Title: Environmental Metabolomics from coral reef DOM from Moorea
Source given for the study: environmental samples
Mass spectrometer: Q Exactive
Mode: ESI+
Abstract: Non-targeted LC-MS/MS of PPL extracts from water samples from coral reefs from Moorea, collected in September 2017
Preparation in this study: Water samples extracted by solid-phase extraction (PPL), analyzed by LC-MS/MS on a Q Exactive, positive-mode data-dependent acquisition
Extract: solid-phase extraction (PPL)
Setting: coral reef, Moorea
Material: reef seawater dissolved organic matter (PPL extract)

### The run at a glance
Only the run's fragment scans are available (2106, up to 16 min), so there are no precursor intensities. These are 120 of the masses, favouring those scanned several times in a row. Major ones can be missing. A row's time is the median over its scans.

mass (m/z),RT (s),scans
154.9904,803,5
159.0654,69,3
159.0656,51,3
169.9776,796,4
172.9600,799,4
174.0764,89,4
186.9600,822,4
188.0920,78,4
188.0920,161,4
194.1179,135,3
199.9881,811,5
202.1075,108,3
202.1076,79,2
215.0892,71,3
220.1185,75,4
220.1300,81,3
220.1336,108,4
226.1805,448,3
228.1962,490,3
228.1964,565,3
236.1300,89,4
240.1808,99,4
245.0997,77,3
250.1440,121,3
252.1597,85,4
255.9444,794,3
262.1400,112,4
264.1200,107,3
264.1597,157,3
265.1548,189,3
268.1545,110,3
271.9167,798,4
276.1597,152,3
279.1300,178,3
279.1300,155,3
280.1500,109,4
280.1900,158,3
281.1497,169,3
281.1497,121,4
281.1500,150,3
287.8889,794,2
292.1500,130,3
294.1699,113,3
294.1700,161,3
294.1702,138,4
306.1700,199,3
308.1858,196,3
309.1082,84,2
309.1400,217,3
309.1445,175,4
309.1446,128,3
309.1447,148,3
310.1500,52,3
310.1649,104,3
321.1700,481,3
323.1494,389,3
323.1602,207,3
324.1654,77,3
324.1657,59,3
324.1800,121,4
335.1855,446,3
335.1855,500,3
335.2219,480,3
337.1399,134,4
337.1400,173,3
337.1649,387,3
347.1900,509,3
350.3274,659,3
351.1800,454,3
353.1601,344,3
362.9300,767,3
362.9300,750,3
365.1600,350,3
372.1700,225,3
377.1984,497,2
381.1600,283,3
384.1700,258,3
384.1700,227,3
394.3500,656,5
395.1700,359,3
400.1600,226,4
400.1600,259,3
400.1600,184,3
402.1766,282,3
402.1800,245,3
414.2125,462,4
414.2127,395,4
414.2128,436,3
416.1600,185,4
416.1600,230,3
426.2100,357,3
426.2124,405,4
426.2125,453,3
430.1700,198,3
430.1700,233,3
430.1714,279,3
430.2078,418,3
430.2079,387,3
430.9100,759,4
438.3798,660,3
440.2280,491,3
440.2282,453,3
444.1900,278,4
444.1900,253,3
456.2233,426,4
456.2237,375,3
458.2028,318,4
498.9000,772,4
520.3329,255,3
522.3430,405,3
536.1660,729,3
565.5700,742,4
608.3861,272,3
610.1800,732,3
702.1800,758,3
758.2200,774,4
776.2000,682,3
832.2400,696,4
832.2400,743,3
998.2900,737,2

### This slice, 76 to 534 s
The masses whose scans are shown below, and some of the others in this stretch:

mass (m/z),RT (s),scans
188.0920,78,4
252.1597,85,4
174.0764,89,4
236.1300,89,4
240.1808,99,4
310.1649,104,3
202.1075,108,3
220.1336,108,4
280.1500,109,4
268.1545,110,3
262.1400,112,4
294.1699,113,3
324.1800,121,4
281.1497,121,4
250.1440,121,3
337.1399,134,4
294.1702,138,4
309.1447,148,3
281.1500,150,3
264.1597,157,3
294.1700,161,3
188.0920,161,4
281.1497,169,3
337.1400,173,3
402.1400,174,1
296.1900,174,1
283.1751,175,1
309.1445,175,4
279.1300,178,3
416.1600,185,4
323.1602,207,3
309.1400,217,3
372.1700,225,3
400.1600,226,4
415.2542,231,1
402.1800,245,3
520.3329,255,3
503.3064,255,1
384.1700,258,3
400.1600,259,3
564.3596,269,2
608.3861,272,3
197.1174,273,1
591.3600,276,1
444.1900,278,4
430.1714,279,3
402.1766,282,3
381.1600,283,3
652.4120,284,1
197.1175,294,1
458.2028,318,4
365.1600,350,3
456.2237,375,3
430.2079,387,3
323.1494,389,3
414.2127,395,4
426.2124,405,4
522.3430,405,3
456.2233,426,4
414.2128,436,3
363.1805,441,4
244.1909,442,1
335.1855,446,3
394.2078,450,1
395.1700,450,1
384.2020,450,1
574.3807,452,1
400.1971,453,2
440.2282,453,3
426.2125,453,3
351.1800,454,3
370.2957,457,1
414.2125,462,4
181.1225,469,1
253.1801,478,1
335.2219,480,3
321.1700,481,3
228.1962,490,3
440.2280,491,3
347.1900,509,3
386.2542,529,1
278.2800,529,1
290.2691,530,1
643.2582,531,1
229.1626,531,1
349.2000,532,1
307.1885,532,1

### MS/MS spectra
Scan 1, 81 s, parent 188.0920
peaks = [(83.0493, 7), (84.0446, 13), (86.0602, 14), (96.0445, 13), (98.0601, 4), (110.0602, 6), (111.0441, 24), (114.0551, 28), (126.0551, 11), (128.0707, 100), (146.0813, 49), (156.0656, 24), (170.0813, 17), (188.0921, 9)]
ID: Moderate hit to Alaremycin 2, CC(=O)NC(C)C(=O)CCC(=O)O; C8H13NO4 as [M+H]+. The formula is firmer than the structure.
Peak formulas, by exact mass: 83.0493 = C5H7O+; 86.0602 = C4H8NO+; 110.0602 = C6H8NO+ (loss of C2H6O3); 111.0441 = C6H7O2+ (loss of C2H7NO2); 128.0707 = C6H10NO2+ (loss of C2H4O2); 146.0813 = C6H12NO3+ (loss of C2H2O); 170.0813 = C8H12NO3+ (loss of H2O); 188.0921 = C8H14NO4+ (precursor)

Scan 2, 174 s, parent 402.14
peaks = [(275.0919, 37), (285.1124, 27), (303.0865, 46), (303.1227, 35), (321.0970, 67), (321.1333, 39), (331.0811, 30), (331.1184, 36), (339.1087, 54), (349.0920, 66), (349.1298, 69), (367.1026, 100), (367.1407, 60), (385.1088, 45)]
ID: No confident match or formula.

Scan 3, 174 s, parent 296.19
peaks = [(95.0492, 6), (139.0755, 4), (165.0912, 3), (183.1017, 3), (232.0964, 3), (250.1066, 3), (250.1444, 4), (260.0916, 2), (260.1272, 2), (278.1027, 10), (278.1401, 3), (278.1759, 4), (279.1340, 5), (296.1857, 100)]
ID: Small ions: 95.0492 C6H7O+.

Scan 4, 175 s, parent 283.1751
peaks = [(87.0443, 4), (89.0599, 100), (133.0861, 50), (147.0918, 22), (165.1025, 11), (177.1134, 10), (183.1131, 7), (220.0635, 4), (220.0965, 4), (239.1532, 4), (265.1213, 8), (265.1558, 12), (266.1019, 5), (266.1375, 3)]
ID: Small ions: 165.1025 C9H13N2O+, 147.0918 C9H11N2+, 133.0861 C6H13O3+, 89.0599 C4H9O2+. Possible markers: 133.0861 (polyethylene glycol unit), 89.0599 (polyethylene glycol unit). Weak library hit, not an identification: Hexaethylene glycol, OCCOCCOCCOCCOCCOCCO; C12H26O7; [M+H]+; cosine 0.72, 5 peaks.

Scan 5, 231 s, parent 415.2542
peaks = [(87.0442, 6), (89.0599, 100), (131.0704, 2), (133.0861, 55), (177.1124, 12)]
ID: Tentative: Nonaethylene glycol (C18H38O10, [M+H]+), OCCOCCOCCOCCOCCOCCOCCOCCOCCO, or a close isomer. (Organic oxygen compounds > Organooxygen compounds).
Peak formulas, by exact mass: 87.0442 = C4H7O2+; 89.0599 = C4H9O2+; 131.0704 = C6H11O3+; 133.0861 = C6H13O3+; 177.1124 = C8H17O4+

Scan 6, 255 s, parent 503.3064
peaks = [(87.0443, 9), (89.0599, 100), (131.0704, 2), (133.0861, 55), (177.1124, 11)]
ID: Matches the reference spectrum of undecaethylene glycol. Formula C22H46O12, ion [M+H]+, structure C(O)COCCOCCOCCOCCOCCOCCOCCOCCOCCOCCO.
Peak formulas, by exact mass: 87.0443 = C4H7O2+; 89.0599 = C4H9O2+ (piece *CCOCCO); 131.0704 = C6H11O3+; 133.0861 = C6H13O3+ (piece *CCOCCOCCO); 177.1124 = C8H17O4+ (piece *CCOCCOCCOCCO)

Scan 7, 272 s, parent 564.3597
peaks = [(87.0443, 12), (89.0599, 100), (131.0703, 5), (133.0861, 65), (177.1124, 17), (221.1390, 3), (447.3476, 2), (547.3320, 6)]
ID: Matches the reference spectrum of dodecaethylene glycol. Formula C24H50O13, ion [M+NH4]+, structure OCCOCCOCCOCCOCCOCCOCCOCCOCCOCCOCCOCCO.
Peak formulas, by exact mass: 87.0443 = C4H7O2+; 89.0599 = C4H9O2+ (piece *CCOCCO); 131.0703 = C6H11O3+; 133.0861 = C6H13O3+ (piece *CCOCCOCCO); 177.1124 = C8H17O4+ (piece *CCOCCOCCOCCO); 221.1390 = C10H21O5+ (piece *CCOCCOCCOCCOCCO); 547.3320 = C24H51O13+ (loss of NH3)

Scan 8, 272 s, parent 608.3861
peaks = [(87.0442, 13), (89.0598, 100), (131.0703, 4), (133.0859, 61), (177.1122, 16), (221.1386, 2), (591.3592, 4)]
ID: Formula C26H54O14, ion [M+NH4]+. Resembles HO-PEG13-OH (OCCOCCOCCOCCOCCOCCOCCOCCOCCOCCOCCOCCOCCO) but not peak for peak; possibly an isomer.
Peak formulas, by exact mass: 87.0442 = C4H7O2+; 89.0598 = C4H9O2+; 133.0859 = C6H13O3+; 177.1122 = C8H17O4+; 221.1386 = C10H21O5+

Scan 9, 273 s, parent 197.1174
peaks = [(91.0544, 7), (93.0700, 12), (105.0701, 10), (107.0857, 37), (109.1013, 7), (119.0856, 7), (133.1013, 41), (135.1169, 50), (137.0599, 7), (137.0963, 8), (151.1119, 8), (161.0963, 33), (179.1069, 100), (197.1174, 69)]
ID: [M+H]+, C11H16O3, CC1(C)CC(O)CC2(C)OC(=O)C=C12, Loliolide [level 2].
Peak formulas, by exact mass: 91.0544 = C7H7+; 93.0700 = C7H9+; 105.0701 = C8H9+ (loss of C3H8O3); 107.0857 = C8H11+ (loss of C3H6O3); 109.1013 = C8H13+ (loss of C3H4O3); 119.0856 = C9H11+ (loss of C2H6O3); 133.1013 = C10H13+ (loss of CH2O2 + H2O); 135.1169 = C10H15+ (loss of CH2O3); 137.0599 = C8H9O2+ (loss of C3H8O); 137.0963 = C9H13O+ (loss of C2H4O2); 151.1119 = C10H15O+ (loss of CH2O2); 161.0963 = C11H13O+ (loss of 2 H2O); 179.1069 = C11H15O2+ (loss of H2O); 197.1174 = C11H17O3+ (precursor)

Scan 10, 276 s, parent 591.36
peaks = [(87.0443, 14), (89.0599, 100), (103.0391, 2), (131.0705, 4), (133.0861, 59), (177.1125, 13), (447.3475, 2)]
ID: Comes out with scan 8, and the two masses fit one molecule, C26H54O14, as [M+NH4]+ there and [M+H]+ here. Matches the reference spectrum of HO-PEG13-OH. Formula C26H54O14, ion [M+H]+, structure OCCOCCOCCOCCOCCOCCOCCOCCOCCOCCOCCOCCOCCO.
Peak formulas, by exact mass: 87.0443 = C4H7O2+; 89.0599 = C4H9O2+ (piece *CCOCCO); 131.0705 = C6H11O3+; 133.0861 = C6H13O3+ (piece *CCOCCOCCO); 177.1125 = C8H17O4+ (piece *CCOCCOCCOCCO)

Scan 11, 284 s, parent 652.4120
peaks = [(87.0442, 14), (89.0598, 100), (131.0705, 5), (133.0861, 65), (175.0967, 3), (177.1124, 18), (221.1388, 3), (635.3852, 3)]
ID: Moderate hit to HO-PEG14-OH, C(COCCOCCOCCOCCOCCOCCOCCOCCOCCOCCOCCOCCO)OCCO; C28H58O15 as [M+NH4]+. The formula is firmer than the structure.
Peak formulas, by exact mass: 87.0442 = C4H7O2+; 89.0598 = C4H9O2+; 131.0705 = C6H11O3+; 133.0861 = C6H13O3+; 175.0967 = C8H15O4+; 177.1124 = C8H17O4+; 221.1388 = C10H21O5+; 635.3852 = C28H59O15+ (loss of NH3)

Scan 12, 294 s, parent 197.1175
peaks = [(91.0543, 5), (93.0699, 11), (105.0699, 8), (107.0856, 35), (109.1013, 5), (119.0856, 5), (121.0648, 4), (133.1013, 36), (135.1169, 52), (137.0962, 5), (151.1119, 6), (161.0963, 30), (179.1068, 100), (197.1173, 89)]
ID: [M+H]+ of Loliolide (C11H16O3); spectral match. CC1(C)CC(O)CC2(C)OC(=O)C=C12.
Peak formulas, by exact mass: 91.0543 = C7H7+; 93.0699 = C7H9+; 105.0699 = C8H9+ (loss of C3H8O3); 107.0856 = C8H11+ (loss of C3H6O3); 109.1013 = C8H13+ (loss of C3H4O3); 119.0856 = C9H11+ (loss of C2H6O3); 121.0648 = C8H9O+ (loss of C3H8O2); 133.1013 = C10H13+ (loss of CH2O2 + H2O); 135.1169 = C10H15+ (loss of CH2O3); 137.0962 = C9H13O+ (loss of C2H4O2); 151.1119 = C10H15O+ (loss of CH2O2); 161.0963 = C11H13O+ (loss of 2 H2O); 179.1068 = C11H15O2+ (loss of H2O); 197.1173 = C11H17O3+ (precursor)

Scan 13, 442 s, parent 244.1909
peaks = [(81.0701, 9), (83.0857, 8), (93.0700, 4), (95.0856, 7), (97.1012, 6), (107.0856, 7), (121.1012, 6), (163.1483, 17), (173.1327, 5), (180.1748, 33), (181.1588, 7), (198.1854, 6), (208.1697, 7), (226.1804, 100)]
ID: [M+H]+, C13H25NO3, CCCCCCCCCCC(=O)NCC(=O)O, N-Undecanoylglycine [level 2] Branching and double-bond position are not determined by this spectrum. (Carboxylic acids and derivatives).
Peak formulas, by exact mass: 81.0701 = C6H9+; 83.0857 = C6H11+; 95.0856 = C7H11+; 97.1012 = C7H13+; 107.0856 = C8H11+; 121.1012 = C9H13+; 163.1483 = C12H19+; 173.1327 = C13H17+; 180.1748 = C12H22N+ (loss of CH2O2 + H2O); 181.1588 = C12H21O+ (loss of CH5NO2); 198.1854 = C12H24NO+ (loss of CH2O2); 226.1804 = C13H24NO2+ (loss of H2O)

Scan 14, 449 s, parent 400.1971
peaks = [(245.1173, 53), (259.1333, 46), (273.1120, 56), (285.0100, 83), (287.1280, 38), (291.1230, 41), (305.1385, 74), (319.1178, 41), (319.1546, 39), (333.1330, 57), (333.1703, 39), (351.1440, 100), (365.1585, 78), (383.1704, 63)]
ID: No annotation.

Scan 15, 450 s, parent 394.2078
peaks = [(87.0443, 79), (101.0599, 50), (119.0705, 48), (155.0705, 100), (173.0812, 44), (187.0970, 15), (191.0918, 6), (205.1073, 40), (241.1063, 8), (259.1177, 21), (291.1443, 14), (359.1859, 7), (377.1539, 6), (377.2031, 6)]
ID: Small ions: 173.0812 C8H13O4+, 155.0705 C8H11O3+, 119.0705 C5H11O3+, 101.0599 C5H9O2+, 87.0443 C4H7O2+.

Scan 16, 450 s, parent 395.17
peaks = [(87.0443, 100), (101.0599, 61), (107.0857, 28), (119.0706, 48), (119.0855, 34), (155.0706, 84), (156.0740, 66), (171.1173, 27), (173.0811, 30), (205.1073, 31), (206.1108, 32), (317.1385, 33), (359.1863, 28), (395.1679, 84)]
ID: Small ions: 171.1173 C13H15+, 155.0706 C8H11O3+, 119.0855 C9H11+, 119.0706 C5H11O3+, 107.0857 C8H11+, 101.0599 C5H9O2+, 87.0443 C4H7O2+.

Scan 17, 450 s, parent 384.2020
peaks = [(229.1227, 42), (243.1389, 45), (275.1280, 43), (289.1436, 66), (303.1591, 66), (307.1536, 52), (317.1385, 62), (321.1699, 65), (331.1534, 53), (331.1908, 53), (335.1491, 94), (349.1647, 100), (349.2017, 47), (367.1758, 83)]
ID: Unassigned.

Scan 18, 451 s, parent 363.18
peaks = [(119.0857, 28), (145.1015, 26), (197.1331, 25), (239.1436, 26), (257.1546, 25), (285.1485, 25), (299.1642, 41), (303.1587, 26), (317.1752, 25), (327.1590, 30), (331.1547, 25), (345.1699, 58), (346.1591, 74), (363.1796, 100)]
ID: Small ions: 145.1015 C11H13+, 119.0857 C9H11+.

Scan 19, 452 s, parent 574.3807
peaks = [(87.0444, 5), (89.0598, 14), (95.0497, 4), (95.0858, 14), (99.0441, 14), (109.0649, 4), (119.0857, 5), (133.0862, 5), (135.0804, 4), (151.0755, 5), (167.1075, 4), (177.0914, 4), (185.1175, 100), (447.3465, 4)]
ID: Small ions: 99.0441 C5H7O2+, 95.0858 C7H11+, 89.0598 C4H9O2+, 87.0444 C4H7O2+.

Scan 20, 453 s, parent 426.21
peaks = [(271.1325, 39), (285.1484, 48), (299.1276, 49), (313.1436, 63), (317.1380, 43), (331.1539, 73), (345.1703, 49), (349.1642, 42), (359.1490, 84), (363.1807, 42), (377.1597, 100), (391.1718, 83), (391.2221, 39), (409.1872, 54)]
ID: Unassigned.

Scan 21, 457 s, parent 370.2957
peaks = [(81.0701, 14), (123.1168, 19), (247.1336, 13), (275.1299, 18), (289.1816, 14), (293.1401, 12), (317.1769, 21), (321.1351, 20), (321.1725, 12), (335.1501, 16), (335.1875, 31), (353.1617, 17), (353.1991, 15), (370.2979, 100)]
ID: Small ions: 123.1168 C9H15+, 81.0701 C6H9+.

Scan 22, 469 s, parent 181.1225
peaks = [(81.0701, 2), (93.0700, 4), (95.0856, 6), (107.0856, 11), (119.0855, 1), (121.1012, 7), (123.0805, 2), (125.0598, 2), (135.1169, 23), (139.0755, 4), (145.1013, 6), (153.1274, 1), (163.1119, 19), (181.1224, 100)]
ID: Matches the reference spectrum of Dihydroactinidiolide. Formula C11H16O2, ion [M+H]+, structure CC1(C)CCCC2(C)OC(=O)C=C12. Class: Organoheterocyclic compounds > Benzofurans.
Peak formulas, by exact mass: 81.0701 = C6H9+; 93.0700 = C7H9+ (loss of C4H8O2); 95.0856 = C7H11+ (loss of C4H6O2); 107.0856 = C8H11+ (loss of C3H6O2); 119.0855 = C9H11+ (loss of C2H6O2); 121.1012 = C9H13+ (loss of C2H4O2); 123.0805 = C8H11O+ (loss of C3H6O); 125.0598 = C7H9O2+ (loss of C4H8); 135.1169 = C10H15+ (loss of CH2O2); 139.0755 = C8H11O2+ (loss of C3H6); 145.1013 = C11H13+ (loss of 2 H2O); 153.1274 = C10H17O+ (loss of CO); 163.1119 = C11H15O+ (loss of H2O); 181.1224 = C11H17O2+ (precursor)

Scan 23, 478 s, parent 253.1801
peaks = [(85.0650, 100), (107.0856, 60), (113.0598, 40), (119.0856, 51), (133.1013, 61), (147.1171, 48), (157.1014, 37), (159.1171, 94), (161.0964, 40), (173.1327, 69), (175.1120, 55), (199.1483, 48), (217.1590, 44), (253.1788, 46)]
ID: [M+H]+ of C15H24O3. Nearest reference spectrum ilicic acid, C=C(C(=O)O)C1CCC2(C)CCCC(C)(O)C2C1; the fit is partial, so an isomer is as likely. The isomer 7-methylidene-10-oxo-4-propan-2-ylundec-5-enoic acid (C=C(C=CC(CCC(=O)O)C(C)C)CCC(C)=O) fits about as well. Class: Prenol lipids.
Peak formulas, by exact mass: 85.0650 = C5H9O+; 107.0856 = C8H11+; 119.0856 = C9H11+; 133.1013 = C10H13+; 147.1171 = C11H15+; 157.1014 = C12H13+; 159.1171 = C12H15+; 173.1327 = C13H17+; 199.1483 = C15H19+ (loss of 3 H2O); 217.1590 = C15H21O+ (loss of 2 H2O); 253.1788 = C15H25O3+ (precursor)

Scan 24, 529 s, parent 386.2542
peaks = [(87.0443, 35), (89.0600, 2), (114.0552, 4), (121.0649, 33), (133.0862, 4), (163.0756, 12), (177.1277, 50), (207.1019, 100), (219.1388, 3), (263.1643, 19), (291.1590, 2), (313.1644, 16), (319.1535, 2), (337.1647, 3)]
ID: Small ions: 121.0649 C8H9O+, 87.0443 C4H7O2+.

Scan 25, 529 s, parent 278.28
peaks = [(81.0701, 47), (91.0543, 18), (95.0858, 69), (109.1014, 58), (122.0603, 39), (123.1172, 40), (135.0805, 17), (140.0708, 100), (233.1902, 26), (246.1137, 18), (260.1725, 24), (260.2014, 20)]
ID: Not annotated.

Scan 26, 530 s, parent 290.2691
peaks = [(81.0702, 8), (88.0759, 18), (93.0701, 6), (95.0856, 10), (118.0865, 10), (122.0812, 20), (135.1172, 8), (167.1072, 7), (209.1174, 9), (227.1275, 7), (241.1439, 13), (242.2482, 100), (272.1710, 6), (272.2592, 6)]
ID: Small ions: 122.0812 C4H12NO3+, 118.0865 C5H12NO2+, 88.0759 C4H10NO+, 81.0702 C6H9+.

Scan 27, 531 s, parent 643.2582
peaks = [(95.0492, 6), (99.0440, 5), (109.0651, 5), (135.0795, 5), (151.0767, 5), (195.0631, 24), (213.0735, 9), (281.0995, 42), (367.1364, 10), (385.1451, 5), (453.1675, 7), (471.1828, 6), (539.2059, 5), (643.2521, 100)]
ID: Small ions: 109.0651 C7H9O+, 99.0440 C5H7O2+, 95.0492 C6H7O+.

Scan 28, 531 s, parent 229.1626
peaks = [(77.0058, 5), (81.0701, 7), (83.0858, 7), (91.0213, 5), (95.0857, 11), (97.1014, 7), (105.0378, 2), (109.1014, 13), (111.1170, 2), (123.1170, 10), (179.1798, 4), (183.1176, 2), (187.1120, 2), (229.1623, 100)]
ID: Small ions: 123.1170 C9H15+, 111.1170 C8H15+, 109.1014 C8H13+, 97.1014 C7H13+, 95.0857 C7H11+, 83.0858 C6H11+, 81.0701 C6H9+.

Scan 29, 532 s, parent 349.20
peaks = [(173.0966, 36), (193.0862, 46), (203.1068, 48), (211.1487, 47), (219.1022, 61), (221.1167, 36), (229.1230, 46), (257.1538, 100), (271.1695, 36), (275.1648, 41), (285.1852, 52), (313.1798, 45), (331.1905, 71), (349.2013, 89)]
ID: No confident match or formula.

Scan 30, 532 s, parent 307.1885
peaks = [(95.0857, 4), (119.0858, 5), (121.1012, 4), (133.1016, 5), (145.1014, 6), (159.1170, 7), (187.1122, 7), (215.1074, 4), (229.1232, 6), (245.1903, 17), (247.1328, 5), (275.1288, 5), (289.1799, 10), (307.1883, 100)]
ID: Small ions: 121.1012 C9H13+, 95.0857 C7H11+.

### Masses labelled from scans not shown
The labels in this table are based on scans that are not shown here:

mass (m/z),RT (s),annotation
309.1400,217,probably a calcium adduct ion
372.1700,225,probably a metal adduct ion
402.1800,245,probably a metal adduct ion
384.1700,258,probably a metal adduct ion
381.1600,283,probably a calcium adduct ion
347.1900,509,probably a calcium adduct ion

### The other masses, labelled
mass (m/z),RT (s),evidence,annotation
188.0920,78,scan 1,"tentatively Alaremycin 2 or an isomer, C8H13NO4 [M+H]+"
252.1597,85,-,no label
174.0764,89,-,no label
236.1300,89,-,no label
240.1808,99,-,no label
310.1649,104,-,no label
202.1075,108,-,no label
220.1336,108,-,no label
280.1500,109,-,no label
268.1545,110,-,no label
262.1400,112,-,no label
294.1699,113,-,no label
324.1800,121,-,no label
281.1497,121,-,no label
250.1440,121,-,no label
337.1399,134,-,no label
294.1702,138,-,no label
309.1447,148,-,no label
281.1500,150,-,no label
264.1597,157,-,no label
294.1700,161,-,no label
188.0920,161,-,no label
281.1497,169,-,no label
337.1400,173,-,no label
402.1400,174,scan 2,no label
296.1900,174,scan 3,no label
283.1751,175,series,"probably an ethoxylated polymer, one of a series with steps of C2H4O"
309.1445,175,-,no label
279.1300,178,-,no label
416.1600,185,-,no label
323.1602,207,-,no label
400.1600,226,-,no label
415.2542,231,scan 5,"tentatively Nonaethylene glycol or an isomer, C18H38O10 [M+H]+, usually a lab contaminant"
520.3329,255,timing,"probably [M+NH4]+ of the molecule that gives 503.3064 (putatively undecaethylene glycol), usually a lab contaminant"
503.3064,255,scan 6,"putatively undecaethylene glycol, C22H46O12 [M+H]+, usually a lab contaminant"
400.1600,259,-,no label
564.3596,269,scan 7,"putatively dodecaethylene glycol, C24H50O13 [M+NH4]+, usually a lab contaminant"
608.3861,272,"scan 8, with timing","probably [M+NH4]+ of the molecule that gives 591.3600 (putatively HO-PEG13-OH), usually a lab contaminant"
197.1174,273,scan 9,"putatively Loliolide, C11H16O3 [M+H]+"
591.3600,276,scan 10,"putatively HO-PEG13-OH, C26H54O14 [M+H]+, usually a lab contaminant"
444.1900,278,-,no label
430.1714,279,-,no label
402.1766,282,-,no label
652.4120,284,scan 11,"tentatively HO-PEG14-OH or an isomer, C28H58O15 [M+NH4]+, usually a lab contaminant"
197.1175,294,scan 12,"putatively Loliolide, C11H16O3 [M+H]+"
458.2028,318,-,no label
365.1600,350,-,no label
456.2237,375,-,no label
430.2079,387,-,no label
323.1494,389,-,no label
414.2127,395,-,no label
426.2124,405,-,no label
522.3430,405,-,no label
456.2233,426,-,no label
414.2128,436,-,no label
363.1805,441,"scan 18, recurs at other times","no label (perhaps background, or a peak's tail)"
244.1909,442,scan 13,"putatively N-Undecanoylglycine or an isomer, C13H25NO3 [M+H]+"
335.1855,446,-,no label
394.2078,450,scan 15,no label
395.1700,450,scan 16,no label
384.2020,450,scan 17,no label
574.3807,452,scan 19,no label
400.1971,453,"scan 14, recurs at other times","no label (perhaps background, or a peak's tail)"
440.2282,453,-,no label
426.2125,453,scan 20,no label
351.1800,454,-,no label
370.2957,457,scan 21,no label
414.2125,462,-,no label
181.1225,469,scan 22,"putatively Dihydroactinidiolide, C11H16O2 [M+H]+"
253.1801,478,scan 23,"tentatively ilicic acid or an isomer, C15H24O3 [M+H]+"
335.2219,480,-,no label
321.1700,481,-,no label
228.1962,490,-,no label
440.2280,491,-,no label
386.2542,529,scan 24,no label
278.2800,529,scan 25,no label
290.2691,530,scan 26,no label
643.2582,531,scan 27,no label
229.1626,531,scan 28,no label
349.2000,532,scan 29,no label
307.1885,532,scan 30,no label

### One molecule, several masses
- At 255 s, 2 masses probably come from one molecule, putatively undecaethylene glycol (C22H46O12), usually a lab contaminant: 503.3064 [M+H]+ and 520.3329 [M+NH4]+.
- At 276 s, 2 masses probably come from one molecule, putatively HO-PEG13-OH (C26H54O14), usually a lab contaminant: 591.3600 [M+H]+ and 608.3861 [M+NH4]+.